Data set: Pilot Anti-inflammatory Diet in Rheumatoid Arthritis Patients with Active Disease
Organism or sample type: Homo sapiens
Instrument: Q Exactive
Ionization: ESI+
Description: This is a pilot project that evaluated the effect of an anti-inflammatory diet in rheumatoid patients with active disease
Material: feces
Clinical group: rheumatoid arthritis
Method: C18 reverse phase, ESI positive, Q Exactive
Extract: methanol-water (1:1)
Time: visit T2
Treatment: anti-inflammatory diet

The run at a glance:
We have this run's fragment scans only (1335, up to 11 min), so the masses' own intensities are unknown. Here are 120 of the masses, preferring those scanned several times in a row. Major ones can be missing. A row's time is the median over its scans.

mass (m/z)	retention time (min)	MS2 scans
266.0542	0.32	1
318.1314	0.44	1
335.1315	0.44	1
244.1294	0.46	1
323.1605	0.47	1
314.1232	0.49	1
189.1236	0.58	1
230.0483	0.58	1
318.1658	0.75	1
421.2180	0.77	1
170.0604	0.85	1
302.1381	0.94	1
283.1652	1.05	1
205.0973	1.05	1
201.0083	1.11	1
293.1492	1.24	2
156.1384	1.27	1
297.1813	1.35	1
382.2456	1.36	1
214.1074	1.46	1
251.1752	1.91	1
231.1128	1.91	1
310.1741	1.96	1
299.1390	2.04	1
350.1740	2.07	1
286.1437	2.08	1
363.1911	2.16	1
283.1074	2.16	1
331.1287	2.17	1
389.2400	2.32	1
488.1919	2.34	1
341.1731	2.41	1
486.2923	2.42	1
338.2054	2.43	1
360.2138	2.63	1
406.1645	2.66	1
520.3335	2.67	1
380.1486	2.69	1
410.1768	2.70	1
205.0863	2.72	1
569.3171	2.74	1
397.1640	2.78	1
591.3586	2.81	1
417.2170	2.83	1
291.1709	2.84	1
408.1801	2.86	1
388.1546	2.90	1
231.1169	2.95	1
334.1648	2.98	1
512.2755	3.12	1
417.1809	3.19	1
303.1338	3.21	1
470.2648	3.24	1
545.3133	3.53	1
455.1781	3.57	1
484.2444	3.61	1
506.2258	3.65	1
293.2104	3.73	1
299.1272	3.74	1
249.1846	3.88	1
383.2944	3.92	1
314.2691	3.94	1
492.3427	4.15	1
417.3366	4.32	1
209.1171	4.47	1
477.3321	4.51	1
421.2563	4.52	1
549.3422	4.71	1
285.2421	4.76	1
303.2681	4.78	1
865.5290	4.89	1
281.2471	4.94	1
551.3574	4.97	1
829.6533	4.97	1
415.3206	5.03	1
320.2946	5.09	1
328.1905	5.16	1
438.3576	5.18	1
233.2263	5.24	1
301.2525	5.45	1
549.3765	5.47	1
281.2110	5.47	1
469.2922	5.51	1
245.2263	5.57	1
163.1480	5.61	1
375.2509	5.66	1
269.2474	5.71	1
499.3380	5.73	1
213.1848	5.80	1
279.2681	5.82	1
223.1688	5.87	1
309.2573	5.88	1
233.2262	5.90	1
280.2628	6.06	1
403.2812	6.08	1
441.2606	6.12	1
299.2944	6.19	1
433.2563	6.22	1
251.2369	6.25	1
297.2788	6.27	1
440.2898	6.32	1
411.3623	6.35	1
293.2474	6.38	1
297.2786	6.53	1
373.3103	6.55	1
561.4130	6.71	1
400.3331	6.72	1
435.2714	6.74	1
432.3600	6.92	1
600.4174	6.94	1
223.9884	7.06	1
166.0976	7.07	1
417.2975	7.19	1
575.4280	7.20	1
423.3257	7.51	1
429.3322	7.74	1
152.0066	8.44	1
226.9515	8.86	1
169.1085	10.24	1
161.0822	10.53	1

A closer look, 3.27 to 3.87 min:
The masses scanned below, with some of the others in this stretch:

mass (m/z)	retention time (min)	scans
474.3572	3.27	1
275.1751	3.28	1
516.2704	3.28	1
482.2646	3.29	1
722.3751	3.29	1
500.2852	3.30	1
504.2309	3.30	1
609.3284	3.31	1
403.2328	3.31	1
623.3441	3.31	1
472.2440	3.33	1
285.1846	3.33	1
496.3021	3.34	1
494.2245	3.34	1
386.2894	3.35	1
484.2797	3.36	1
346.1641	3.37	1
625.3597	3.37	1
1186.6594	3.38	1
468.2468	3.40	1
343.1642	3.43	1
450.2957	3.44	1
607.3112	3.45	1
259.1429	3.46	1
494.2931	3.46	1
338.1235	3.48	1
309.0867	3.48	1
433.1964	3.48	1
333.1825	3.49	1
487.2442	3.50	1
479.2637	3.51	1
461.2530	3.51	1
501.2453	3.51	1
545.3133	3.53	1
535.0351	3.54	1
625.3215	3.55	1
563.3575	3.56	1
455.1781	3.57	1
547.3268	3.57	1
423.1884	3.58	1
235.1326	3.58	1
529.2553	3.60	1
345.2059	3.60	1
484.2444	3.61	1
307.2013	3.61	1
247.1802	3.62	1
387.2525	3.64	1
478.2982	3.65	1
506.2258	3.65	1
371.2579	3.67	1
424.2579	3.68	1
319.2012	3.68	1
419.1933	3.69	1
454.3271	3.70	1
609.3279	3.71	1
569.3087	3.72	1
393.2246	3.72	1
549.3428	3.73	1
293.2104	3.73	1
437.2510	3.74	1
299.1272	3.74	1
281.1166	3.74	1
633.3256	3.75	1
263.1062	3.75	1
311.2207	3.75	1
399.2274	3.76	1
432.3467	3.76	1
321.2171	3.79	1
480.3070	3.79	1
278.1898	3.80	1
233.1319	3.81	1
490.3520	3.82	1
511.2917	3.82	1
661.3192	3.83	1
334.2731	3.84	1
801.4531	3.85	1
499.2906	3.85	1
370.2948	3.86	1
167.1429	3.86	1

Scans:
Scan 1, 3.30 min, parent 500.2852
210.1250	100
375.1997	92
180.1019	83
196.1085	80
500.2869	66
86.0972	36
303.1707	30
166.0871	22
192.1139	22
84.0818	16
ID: C24H37F3N5O3+ fits the precursor's mass; [M+H]+ of C24H36F3N5O3. Structure not assigned.
Peak formulas, by exact mass:
  84.0818 C5H10N+
  86.0972 C5H12N+
  180.1019 C10H14NO2+
  196.1085 C9H14N3O2+
  303.1707 C17H23N2O3+
  375.1997 C17H26F3N4O2+
  500.2869 precursor

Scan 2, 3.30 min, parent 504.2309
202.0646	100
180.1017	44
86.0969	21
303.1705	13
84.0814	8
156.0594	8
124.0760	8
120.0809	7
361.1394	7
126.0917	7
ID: By mass alone: 126.0917 C7H12NO+, 124.0760 C7H10NO+, 120.0809 C8H10N+, 86.0969 C5H12N+, 84.0814 C5H10N+.

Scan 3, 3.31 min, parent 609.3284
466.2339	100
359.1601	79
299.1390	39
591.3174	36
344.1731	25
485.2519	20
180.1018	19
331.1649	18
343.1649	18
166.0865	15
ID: Ion C33H45N4O7+, likely [M+H]+ of C33H44N4O7; structure open. (p = 0.93). Class: Tetrapyrroles and derivatives.
Peak formulas, by exact mass:
  166.0865 C9H12NO2+
  180.1018 C10H14NO2+
  299.1390 C17H19N2O3+
  331.1649 C18H23N2O4+
  343.1649 C19H23N2O4+
  344.1731 C19H24N2O4+•
  359.1601 C19H23N2O5+
  466.2339 C26H32N3O5+
  485.2519 C26H35N3O6+•
  591.3174 C33H43N4O6+ (H2O lost)

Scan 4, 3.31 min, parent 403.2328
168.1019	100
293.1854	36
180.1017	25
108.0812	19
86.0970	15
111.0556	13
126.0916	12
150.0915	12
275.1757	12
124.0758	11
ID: Tentative composition C21H31N4O4+. (p = 0.60).
Peak formulas, by exact mass:
  86.0970 C5H12N+
  108.0812 C7H10N+
  111.0556 C5H7N2O+
  124.0758 C7H10NO+
  126.0916 C7H12NO+
  150.0915 C9H12NO+
  168.1019 C9H14NO2+
  180.1017 C10H14NO2+
  275.1757 C16H23N2O2+
  293.1854 C16H25N2O3+

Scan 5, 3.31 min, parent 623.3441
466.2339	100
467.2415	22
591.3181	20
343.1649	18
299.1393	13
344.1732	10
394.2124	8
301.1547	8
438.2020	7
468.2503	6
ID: Tentative composition C34H47N4O7+. (p = 0.66).
Peak formulas, by exact mass:
  299.1393 C17H19N2O3+
  301.1547 C17H21N2O3+
  343.1649 C19H23N2O4+
  394.2124 C23H28N3O3+
  438.2020 C24H28N3O5+
  466.2339 C26H32N3O5+
  467.2415 C26H33N3O5+•
  468.2503 C26H34N3O5+
  591.3181 C33H43N4O6+ (CH4O lost)

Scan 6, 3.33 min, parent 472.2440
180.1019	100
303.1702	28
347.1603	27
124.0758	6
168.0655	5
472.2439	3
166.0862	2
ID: Tentative composition C25H34N3O6+. A better scan would help confirm this. (p = 0.86).
Peak formulas, by exact mass:
  124.0758 C7H10NO+
  168.0655 C8H10NO3+
  180.1019 C10H14NO2+
  303.1702 C17H23N2O3+
  347.1603 C18H23N2O5+
  472.2439 precursor

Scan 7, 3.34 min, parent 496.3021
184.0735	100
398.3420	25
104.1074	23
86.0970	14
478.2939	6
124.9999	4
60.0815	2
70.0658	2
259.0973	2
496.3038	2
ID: [M+H]+ of PC 15:0, C23H46NO8P. (p = 0.92).
Peak formulas, by exact mass:
  86.0970 C5H12N+
  104.1074 C5H14NO+
  124.9999 C2H6O4P+
  184.0735 C5H15NO4P+
  478.2939 C23H45NO7P+ (H2O lost)
  496.3038 precursor

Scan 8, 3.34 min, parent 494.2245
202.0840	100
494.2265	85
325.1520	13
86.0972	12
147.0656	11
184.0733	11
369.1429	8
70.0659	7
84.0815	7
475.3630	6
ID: By mass alone: 147.0656 C6H11O4+, 86.0972 C5H12N+, 84.0815 C5H10N+, 70.0659 C4H8N+. Candidate ion formulas, none certain: C21H36NO12+, score 0.13.

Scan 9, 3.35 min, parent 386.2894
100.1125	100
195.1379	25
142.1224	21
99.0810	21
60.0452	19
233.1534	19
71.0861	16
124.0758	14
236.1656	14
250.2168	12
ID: Tentative composition C21H40NO5+. (p = 0.53).
Peak formulas, by exact mass:
  60.0452 C2H6NO+
  71.0861 C5H11+
  99.0810 C6H11O+
  100.1125 C6H14N+
  124.0758 C7H10NO+
  142.1224 C8H16NO+
  195.1379 C12H19O2+
  250.2168 C16H28NO+

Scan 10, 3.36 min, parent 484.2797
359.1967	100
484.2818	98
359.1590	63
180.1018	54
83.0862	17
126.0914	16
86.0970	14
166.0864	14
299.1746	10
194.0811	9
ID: By mass alone: 126.0914 C7H12NO+, 86.0970 C5H12N+, 83.0862 C6H11+. Candidate ion formulas, none certain: C23H44NNaO6P+, score 0.15.

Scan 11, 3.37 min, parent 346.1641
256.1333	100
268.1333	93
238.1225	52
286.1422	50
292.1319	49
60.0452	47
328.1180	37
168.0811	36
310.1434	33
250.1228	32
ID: Tentative composition C19H24NO5+. (p = 0.78).
Peak formulas, by exact mass:
  60.0452 C2H6NO+
  168.0811 C12H10N+
  238.1225 C16H16NO+
  250.1228 C17H16NO+
  256.1333 C16H18NO2+ (C3H6O3 lost)
  268.1333 C17H18NO2+ (C2H6O3 lost)
  292.1319 C16H20O5+•
  310.1434 C19H20NO3+ (2 H2O lost)

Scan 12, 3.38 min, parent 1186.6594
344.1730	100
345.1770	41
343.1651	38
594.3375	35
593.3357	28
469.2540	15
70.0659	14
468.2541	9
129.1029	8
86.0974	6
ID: By mass alone: 129.1029 C6H13N2O+, 70.0659 C4H8N+.

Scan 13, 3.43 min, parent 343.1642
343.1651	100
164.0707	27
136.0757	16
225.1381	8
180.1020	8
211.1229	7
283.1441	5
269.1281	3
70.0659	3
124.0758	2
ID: Neutral losses: C2H4O2 to 283.1441, C5H8O4 to 211.1229. By mass alone: 136.0757 C8H10NO+, 124.0758 C7H10NO+, 70.0659 C4H8N+.

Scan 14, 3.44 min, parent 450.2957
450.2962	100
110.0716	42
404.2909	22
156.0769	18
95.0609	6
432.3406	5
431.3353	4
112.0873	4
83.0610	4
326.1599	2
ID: Ion C24H40N3O5+, likely [M+H]+ of C24H39N3O5; structure open. (p = 0.74). Class: Carboxylic acids and derivatives.
Peak formulas, by exact mass:
  83.0610 C4H7N2+
  95.0609 C5H7N2+
  110.0716 C5H8N3+
  112.0873 C5H10N3+
  156.0769 C6H10N3O2+
  404.2909 C23H38N3O3+ (CH2O2 lost)
  450.2962 precursor

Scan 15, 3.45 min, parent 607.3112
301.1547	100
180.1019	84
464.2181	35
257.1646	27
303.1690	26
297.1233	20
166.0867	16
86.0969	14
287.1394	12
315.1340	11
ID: Ion C33H43N4O7+, likely [M+H]+ of C33H42N4O7; structure open. (p = 0.85). Class: Tetrapyrroles and derivatives.
Peak formulas, by exact mass:
  86.0969 C5H12N+
  166.0867 C9H12NO2+
  180.1019 C10H14NO2+
  257.1646 C16H21N2O+
  287.1394 C16H19N2O3+
  297.1233 C17H17N2O3+
  301.1547 C17H21N2O3+
  315.1340 C17H19N2O4+
  464.2181 C26H30N3O5+

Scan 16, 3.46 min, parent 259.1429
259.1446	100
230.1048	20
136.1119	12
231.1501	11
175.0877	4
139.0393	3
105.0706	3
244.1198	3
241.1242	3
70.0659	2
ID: Tentative composition C15H19N2O2+. A better scan would help confirm this. (p = 0.70).
Peak formulas, by exact mass:
  70.0659 C4H8N+
  105.0706 C8H9+
  136.1119 C9H14N+
  175.0877 C10H11N2O+ (C5H8O lost)
  230.1048 C13H14N2O2+•
  231.1501 C14H19N2O+ (CO lost)
  259.1446 precursor

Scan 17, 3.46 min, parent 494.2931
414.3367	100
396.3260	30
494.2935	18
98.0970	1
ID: Ion C27H44NO5S+, likely [M+H]+ of C27H43NO5S; structure open. (p = 0.76).
Ranked candidates for C27H43NO5S [M+H]+:
  CC1CCC2C(C)C3CCC4C(CC5C4CC(=O)C4CC(OS(=O)(=O)O)CCC45C)C3CN2C1 (in silico) (0.10)
  CC1CCC2C(C)C3CCC4C(CC5C4CC(OS(=O)(=O)O)C4CC(=O)CCC45C)C3CN2C1 (in silico) (0.03)
  other (0.87)
Peak formulas, by exact mass:
  396.3260 C27H42NO+ (H2O4S lost)
  414.3367 C27H44NO2+ (SO3 lost)
  494.2935 precursor

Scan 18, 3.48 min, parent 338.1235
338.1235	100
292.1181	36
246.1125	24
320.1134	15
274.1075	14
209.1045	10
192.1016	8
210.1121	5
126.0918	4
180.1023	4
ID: Ion C16H20NO7+, likely [M+H]+ of C16H19NO7; structure open. (p = 0.91).
Peak formulas, by exact mass:
  126.0918 C7H12NO+
  180.1023 C10H14NO2+
  192.1016 C11H14NO2+
  209.1045 C11H15NO3+•
  210.1121 C11H16NO3+
  246.1125 C14H16NO3+ (C2H4O4 lost)
  274.1075 C15H16NO4+ (CH2O2 + H2O lost)
  292.1181 C15H18NO5+ (CH2O2 lost)
  320.1134 C16H18NO6+ (H2O lost)
  338.1235 precursor

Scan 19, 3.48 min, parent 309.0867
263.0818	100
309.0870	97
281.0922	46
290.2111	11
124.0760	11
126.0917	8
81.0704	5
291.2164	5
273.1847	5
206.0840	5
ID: [M+H]+ of C17H12N2O4, probably Flazin, O=C(O)c1cc2c([nH]c3ccccc32)c(-c2ccc(CO)o2)n1. (p = 0.72).
Ranked candidates for C17H12N2O4 [M+H]+:
  Flazin, O=C(O)c1cc2c([nH]c3ccccc32)c(-c2ccc(CO)o2)n1 (0.72)
  other (0.28)
Peak formulas, by exact mass:
  263.0818 C16H11N2O2+ (CH2O2 lost)
  281.0922 C16H13N2O3+ (CO lost)
  309.0870 precursor

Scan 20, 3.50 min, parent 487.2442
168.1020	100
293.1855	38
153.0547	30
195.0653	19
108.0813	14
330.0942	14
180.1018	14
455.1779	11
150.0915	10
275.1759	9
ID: By mass alone: 153.0547 C8H9O3+, 150.0915 C9H12NO+, 108.0813 C7H10N+. Candidate ion formulas, none certain: C26H35N2O7+, score 0.21.

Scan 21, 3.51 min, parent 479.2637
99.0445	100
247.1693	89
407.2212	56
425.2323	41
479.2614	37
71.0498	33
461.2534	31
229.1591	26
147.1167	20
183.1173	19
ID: Ion C26H39O8+, likely [M+H]+ of C26H38O8; structure open. (p = 0.82).
Peak formulas, by exact mass:
  71.0498 C4H7O+
  99.0445 C5H7O2+
  147.1167 C11H15+
  183.1173 C14H15+
  229.1591 C16H21O+
  247.1693 C16H23O2+
  407.2212 C26H31O4+
  425.2323 C26H33O5+ (3 H2O lost)
  461.2534 C26H37O7+ (H2O lost)
  479.2614 precursor

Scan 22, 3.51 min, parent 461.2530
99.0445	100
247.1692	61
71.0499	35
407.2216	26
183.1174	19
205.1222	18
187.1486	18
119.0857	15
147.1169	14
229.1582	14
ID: Elutes with scan 21, and together they fit one molecule, C26H38O8, as [M+H]+ there and [M+H-H2O]+ here. That would make the ion C26H37O7+.
Peak formulas, by exact mass:
  71.0499 C4H7O+
  99.0445 C5H7O2+
  119.0857 C9H11+
  147.1169 C11H15+
  183.1174 C14H15+
  187.1486 C14H19+
  205.1222 C13H17O2+
  247.1692 C16H23O2+
  407.2216 C26H31O4+ (3 H2O lost)

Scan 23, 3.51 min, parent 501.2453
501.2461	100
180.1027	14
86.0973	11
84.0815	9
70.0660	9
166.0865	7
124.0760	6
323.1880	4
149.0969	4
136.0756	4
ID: Appears at about the same time as scan 21, and together they fit one molecule, C26H38O8, as [M+H]+ there and [M+Na]+ here. From this scan alone: By mass alone: 149.0969 C10H13O+, 124.0760 C7H10NO+, 86.0973 C5H12N+, 84.0815 C5H10N+.

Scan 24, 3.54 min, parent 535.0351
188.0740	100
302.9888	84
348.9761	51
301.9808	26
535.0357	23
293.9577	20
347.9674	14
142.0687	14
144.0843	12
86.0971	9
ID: By mass alone: 86.0971 C5H12N+.

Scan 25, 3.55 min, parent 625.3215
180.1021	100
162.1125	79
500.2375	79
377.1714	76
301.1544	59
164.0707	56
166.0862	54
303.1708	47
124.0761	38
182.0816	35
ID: Ion C33H45N4O8+, likely [M+H]+ of C33H44N4O8; structure open. (p = 0.93). Class: Tetrapyrroles and derivatives.
Peak formulas, by exact mass:
  124.0761 C7H10NO+
  162.1125 C7H16NO3+
  164.0707 C9H10NO2+
  166.0862 C9H12NO2+
  180.1021 C10H14NO2+
  182.0816 C9H12NO3+
  301.1544 C17H21N2O3+
  303.1708 C17H23N2O3+
  377.1714 C19H25N2O6+

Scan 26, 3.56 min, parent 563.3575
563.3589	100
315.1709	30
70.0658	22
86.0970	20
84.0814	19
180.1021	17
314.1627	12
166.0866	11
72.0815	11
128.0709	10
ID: By mass alone: 128.0709 C6H10NO2+, 86.0970 C5H12N+, 84.0814 C5H10N+, 72.0815 C4H10N+, 70.0658 C4H8N+.

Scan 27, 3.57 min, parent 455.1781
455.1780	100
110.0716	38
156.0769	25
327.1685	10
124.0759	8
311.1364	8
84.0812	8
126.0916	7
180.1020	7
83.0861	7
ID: Ion C22H28N2NaO7+, likely [M+Na]+ of C22H28N2O7; structure open. A better scan would help confirm this. (p = 0.75).
Peak formulas, by exact mass:
  83.0861 C6H11+
  84.0812 C5H10N+
  124.0759 C7H10NO+
  126.0916 C7H12NO+
  180.1020 C10H14NO2+
  311.1364 C16H20N2NaO3+
  327.1685 C17H24N2NaO3+
  455.1780 precursor

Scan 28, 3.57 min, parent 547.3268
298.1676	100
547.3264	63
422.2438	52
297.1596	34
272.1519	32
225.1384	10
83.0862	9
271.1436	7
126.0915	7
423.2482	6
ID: By mass alone: 126.0915 C7H12NO+, 83.0862 C6H11+.

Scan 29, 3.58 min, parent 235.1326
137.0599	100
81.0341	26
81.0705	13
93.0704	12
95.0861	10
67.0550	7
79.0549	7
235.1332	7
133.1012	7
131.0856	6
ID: Ion formula C14H19O3+; adduct and structure open. (p = 1.00).
Peak formulas, by exact mass:
  67.0550 C5H7+
  79.0549 C6H7+
  81.0341 C5H5O+
  81.0705 C6H9+
  93.0704 C7H9+
  95.0861 C7H11+
  131.0856 C10H11+
  133.1012 C10H13+
  137.0599 C8H9O2+ (C6H10O lost)
  235.1332 precursor

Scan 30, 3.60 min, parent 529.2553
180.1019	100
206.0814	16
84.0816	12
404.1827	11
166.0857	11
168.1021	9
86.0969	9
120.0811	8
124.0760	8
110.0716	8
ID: By mass alone: 124.0760 C7H10NO+, 120.0811 C8H10N+, 110.0716 C5H8N3+, 86.0969 C5H12N+, 84.0816 C5H10N+.

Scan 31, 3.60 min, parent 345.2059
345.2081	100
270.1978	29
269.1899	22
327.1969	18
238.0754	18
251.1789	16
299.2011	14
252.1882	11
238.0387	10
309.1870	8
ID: Ion formula C21H29O4+; adduct and structure open. (p = 0.99).
Ranked candidates for C21H32O6 [M+H-2H2O]+:
  CC12CCC(O)CC1CCC1C2C(=O)CC2(C)C1CCC2(O)C(O)C(=O)O (0.10)
  other (0.90)
Peak formulas, by exact mass:
  251.1789 C19H23+ (C2H6O4 lost)
  252.1882 C19H24+•
  269.1899 C19H25O+ (C2H4O3 lost)
  270.1978 C19H26O+•
  299.2011 C20H27O2+ (CH2O2 lost)
  327.1969 C21H27O3+ (H2O lost)
  345.2081 precursor

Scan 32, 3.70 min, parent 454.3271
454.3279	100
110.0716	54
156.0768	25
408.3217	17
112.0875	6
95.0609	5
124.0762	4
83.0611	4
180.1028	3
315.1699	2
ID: Ion C24H44N3O5+, likely [M+H]+ of C24H43N3O5; structure open. (p = 0.70).
Peak formulas, by exact mass:
  83.0611 C4H7N2+
  95.0609 C5H7N2+
  110.0716 C5H8N3+
  112.0875 C5H10N3+
  124.0762 C7H10NO+
  156.0768 C6H10N3O2+
  180.1028 C10H14NO2+
  408.3217 C23H42N3O3+ (CH2O2 lost)
  454.3279 precursor

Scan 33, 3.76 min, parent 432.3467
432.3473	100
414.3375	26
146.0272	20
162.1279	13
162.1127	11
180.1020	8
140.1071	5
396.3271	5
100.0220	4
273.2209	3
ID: Ion C27H46NO3+, likely [M+H]+ of C27H45NO3; structure open. (p = 0.92). Class: Steroids and steroid derivatives.
Ranked candidates for C27H45NO3 [M+H]+:
  CC1CNC2C(C)C3C(CC4C5CCC6CC(O)CCC6(C)C5CCC43C)OC2(O)C1 (0.06)
  Peimine, CC1CCC2N(C1)CC1C3CC4C(CC(O)C5CC(O)CCC54C)C3CCC1C2(C)O (0.06)
  other (0.88)
Peak formulas, by exact mass:
  140.1071 C8H14NO+
  162.1127 C7H16NO3+
  162.1279 C11H16N+
  180.1020 C10H14NO2+
  273.2209 C19H29O+
  396.3271 C27H42NO+ (2 H2O lost)
  414.3375 C27H44NO2+ (H2O lost)
  432.3473 precursor

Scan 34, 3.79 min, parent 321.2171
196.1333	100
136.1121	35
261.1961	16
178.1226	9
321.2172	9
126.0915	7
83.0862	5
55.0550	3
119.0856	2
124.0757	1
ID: Tentative composition C18H29N2O3+. (p = 0.81).
Peak formulas, by exact mass:
  83.0862 C6H11+
  126.0915 C7H12NO+
  136.1121 C9H14N+
  178.1226 C11H16NO+
  196.1333 C11H18NO2+
  261.1961 C16H25N2O+ (C2H4O2 lost)
  321.2172 precursor

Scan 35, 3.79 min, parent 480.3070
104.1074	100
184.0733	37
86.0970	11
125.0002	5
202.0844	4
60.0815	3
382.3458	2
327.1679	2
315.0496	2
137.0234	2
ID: Level 3: LPC 15:1 | C23H46NO7P | [M+H]+.
Peak formulas, by exact mass:
  86.0970 C5H12N+
  104.1074 C5H14NO+
  125.0002 C2H6O4P+
  184.0733 C5H15NO4P+

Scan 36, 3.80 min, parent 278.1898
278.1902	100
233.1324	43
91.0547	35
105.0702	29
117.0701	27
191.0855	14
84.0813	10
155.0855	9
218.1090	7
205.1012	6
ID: Putatively Amitriptyline (C20H23N, [M+H]+): CN(C)CCC=C1c2ccccc2CCc2ccccc21. Compound class: Benzenoids / Dibenzocycloheptenes.
Peak formulas, by exact mass:
  84.0813 C5H10N+
  91.0547 C7H7+ benzyl/tropylium
  105.0702 C8H9+
  117.0701 C9H9+
  155.0855 C12H11+
  191.0855 C15H11+ (C5H13N lost)
  205.1012 C16H13+ from *C=C1c2ccccc2CCc2ccccc21
  218.1090 C17H14+•
  233.1324 C18H17+ (C2H7N lost)
  278.1902 precursor

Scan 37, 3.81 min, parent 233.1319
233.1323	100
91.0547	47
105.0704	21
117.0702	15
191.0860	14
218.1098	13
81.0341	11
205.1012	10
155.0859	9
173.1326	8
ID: Tentative composition C18H17+. (p = 0.53).
Peak formulas, by exact mass:
  91.0547 C7H7+
  105.0704 C8H9+
  117.0702 C9H9+
  155.0859 C12H11+ (C6H6 lost)
  191.0860 C15H11+ (C3H6 lost)
  205.1012 C16H13+ (C2H4 lost)
  218.1098 C17H14+•
  233.1323 precursor

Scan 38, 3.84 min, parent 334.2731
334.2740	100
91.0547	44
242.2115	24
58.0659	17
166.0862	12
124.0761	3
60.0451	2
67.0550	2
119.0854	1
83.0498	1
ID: Ion C21H36NO2+, likely [M]+ of C21H36NO2; structure open. (p = 0.93). Class: Benzene and substituted derivatives.
Ranked candidates for C21H36NO2 [M]+:
  C[N+](C)(CCCCCCCCCCCC(=O)O)Cc1ccccc1 (in silico) (0.18)
  other (0.82)
Peak formulas, by exact mass:
  58.0659 C3H8N+
  60.0451 C2H6NO+
  67.0550 C5H7+
  91.0547 C7H7+
  124.0761 C7H10NO+
  166.0862 C9H12NO2+
  242.2115 C14H28NO2+ (C7H8 lost)
  334.2740 precursor

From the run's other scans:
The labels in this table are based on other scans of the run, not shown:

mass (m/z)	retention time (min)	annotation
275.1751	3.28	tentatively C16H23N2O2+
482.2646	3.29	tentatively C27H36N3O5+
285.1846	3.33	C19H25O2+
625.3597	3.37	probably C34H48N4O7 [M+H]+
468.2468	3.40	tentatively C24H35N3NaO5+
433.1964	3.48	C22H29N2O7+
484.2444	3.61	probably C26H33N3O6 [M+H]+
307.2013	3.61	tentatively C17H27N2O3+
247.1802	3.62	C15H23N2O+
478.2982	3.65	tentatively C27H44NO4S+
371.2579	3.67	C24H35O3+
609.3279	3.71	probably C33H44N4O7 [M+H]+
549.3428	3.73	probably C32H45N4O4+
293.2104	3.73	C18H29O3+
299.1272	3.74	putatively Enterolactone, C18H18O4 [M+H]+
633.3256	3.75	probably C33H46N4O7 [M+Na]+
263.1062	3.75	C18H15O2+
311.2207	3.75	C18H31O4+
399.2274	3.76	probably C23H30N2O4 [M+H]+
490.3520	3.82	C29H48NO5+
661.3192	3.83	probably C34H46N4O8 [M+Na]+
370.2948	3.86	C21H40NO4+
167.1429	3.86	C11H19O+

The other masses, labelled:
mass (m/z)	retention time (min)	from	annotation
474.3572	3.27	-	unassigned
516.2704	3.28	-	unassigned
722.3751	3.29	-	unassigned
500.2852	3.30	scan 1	probably C24H36F3N5O3 [M+H]+
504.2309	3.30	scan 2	unassigned
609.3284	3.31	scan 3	probably C33H44N4O7 [M+H]+
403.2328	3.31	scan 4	tentatively C21H31N4O4+
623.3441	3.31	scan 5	tentatively C34H47N4O7+
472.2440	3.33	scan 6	tentatively C25H34N3O6+
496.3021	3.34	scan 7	PC 15:0, C23H46NO8P [M+H]+
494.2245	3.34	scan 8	unassigned
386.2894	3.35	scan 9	tentatively C21H40NO5+
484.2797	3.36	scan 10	unassigned
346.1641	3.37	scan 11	tentatively C19H24NO5+
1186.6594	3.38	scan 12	unassigned
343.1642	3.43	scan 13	unassigned
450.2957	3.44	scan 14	probably C24H39N3O5 [M+H]+
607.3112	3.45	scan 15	probably C33H42N4O7 [M+H]+
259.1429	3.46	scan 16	tentatively C15H19N2O2+
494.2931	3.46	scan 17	probably C27H43NO5S [M+H]+
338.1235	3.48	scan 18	probably C16H19NO7 [M+H]+
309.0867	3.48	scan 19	likely Flazin, C17H12N2O4 [M+H]+
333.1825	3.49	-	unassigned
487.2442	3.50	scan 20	unassigned
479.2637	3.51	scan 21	probably C26H38O8 [M+H]+
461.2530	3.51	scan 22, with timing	probably [M+H-H2O]+ of the molecule that gives 479.2637 (C26H38O8)
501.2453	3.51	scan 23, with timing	probably [M+Na]+ of the molecule that gives 479.2637 (C26H38O8)
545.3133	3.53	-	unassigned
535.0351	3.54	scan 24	unassigned
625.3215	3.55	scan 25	probably C33H44N4O8 [M+H]+
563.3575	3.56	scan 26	unassigned
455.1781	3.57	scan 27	probably C22H28N2O7 [M+Na]+
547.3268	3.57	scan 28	unassigned
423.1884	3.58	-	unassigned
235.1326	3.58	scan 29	C14H19O3+
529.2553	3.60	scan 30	unassigned
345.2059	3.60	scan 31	C21H29O4+
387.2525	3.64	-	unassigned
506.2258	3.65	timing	probably [M+Na]+ of the molecule that gives 484.2444 (C26H33N3O6)
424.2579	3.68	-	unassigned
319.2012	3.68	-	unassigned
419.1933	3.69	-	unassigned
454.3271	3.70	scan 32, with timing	probably C24H43N3O5 [M+H]+, though it may just be [M+Na]+ of the molecule that gives 432.3467 (C27H45NO3)
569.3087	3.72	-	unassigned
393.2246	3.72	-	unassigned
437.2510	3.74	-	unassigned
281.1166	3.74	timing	probably [M+H-H2O]+ of the molecule that gives 299.1272 (putatively Enterolactone)
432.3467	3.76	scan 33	probably C27H45NO3 [M+H]+
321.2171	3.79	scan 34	tentatively C18H29N2O3+
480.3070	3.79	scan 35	LPC 15:1, C23H46NO7P [M+H]+
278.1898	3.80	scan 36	putatively Amitriptyline, C20H23N [M+H]+
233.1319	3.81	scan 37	tentatively C18H17+
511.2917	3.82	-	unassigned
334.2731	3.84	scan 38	probably C21H36NO2 [M]+
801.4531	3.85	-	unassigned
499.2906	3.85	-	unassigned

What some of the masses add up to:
- At 3.51 min, 3 masses probably come from one molecule, C26H38O8: 479.2637 [M+H]+, 501.2453 [M+Na]+ and 461.2530 [M+H-H2O]+.
- At 3.61 min, 2 masses probably come from one molecule, C26H33N3O6: 484.2444 [M+H]+ and 506.2258 [M+Na]+.
- At 3.74 min, 2 masses probably come from one molecule, putatively Enterolactone (C18H18O4): 299.1272 [M+H]+ and 281.1166 [M+H-H2O]+.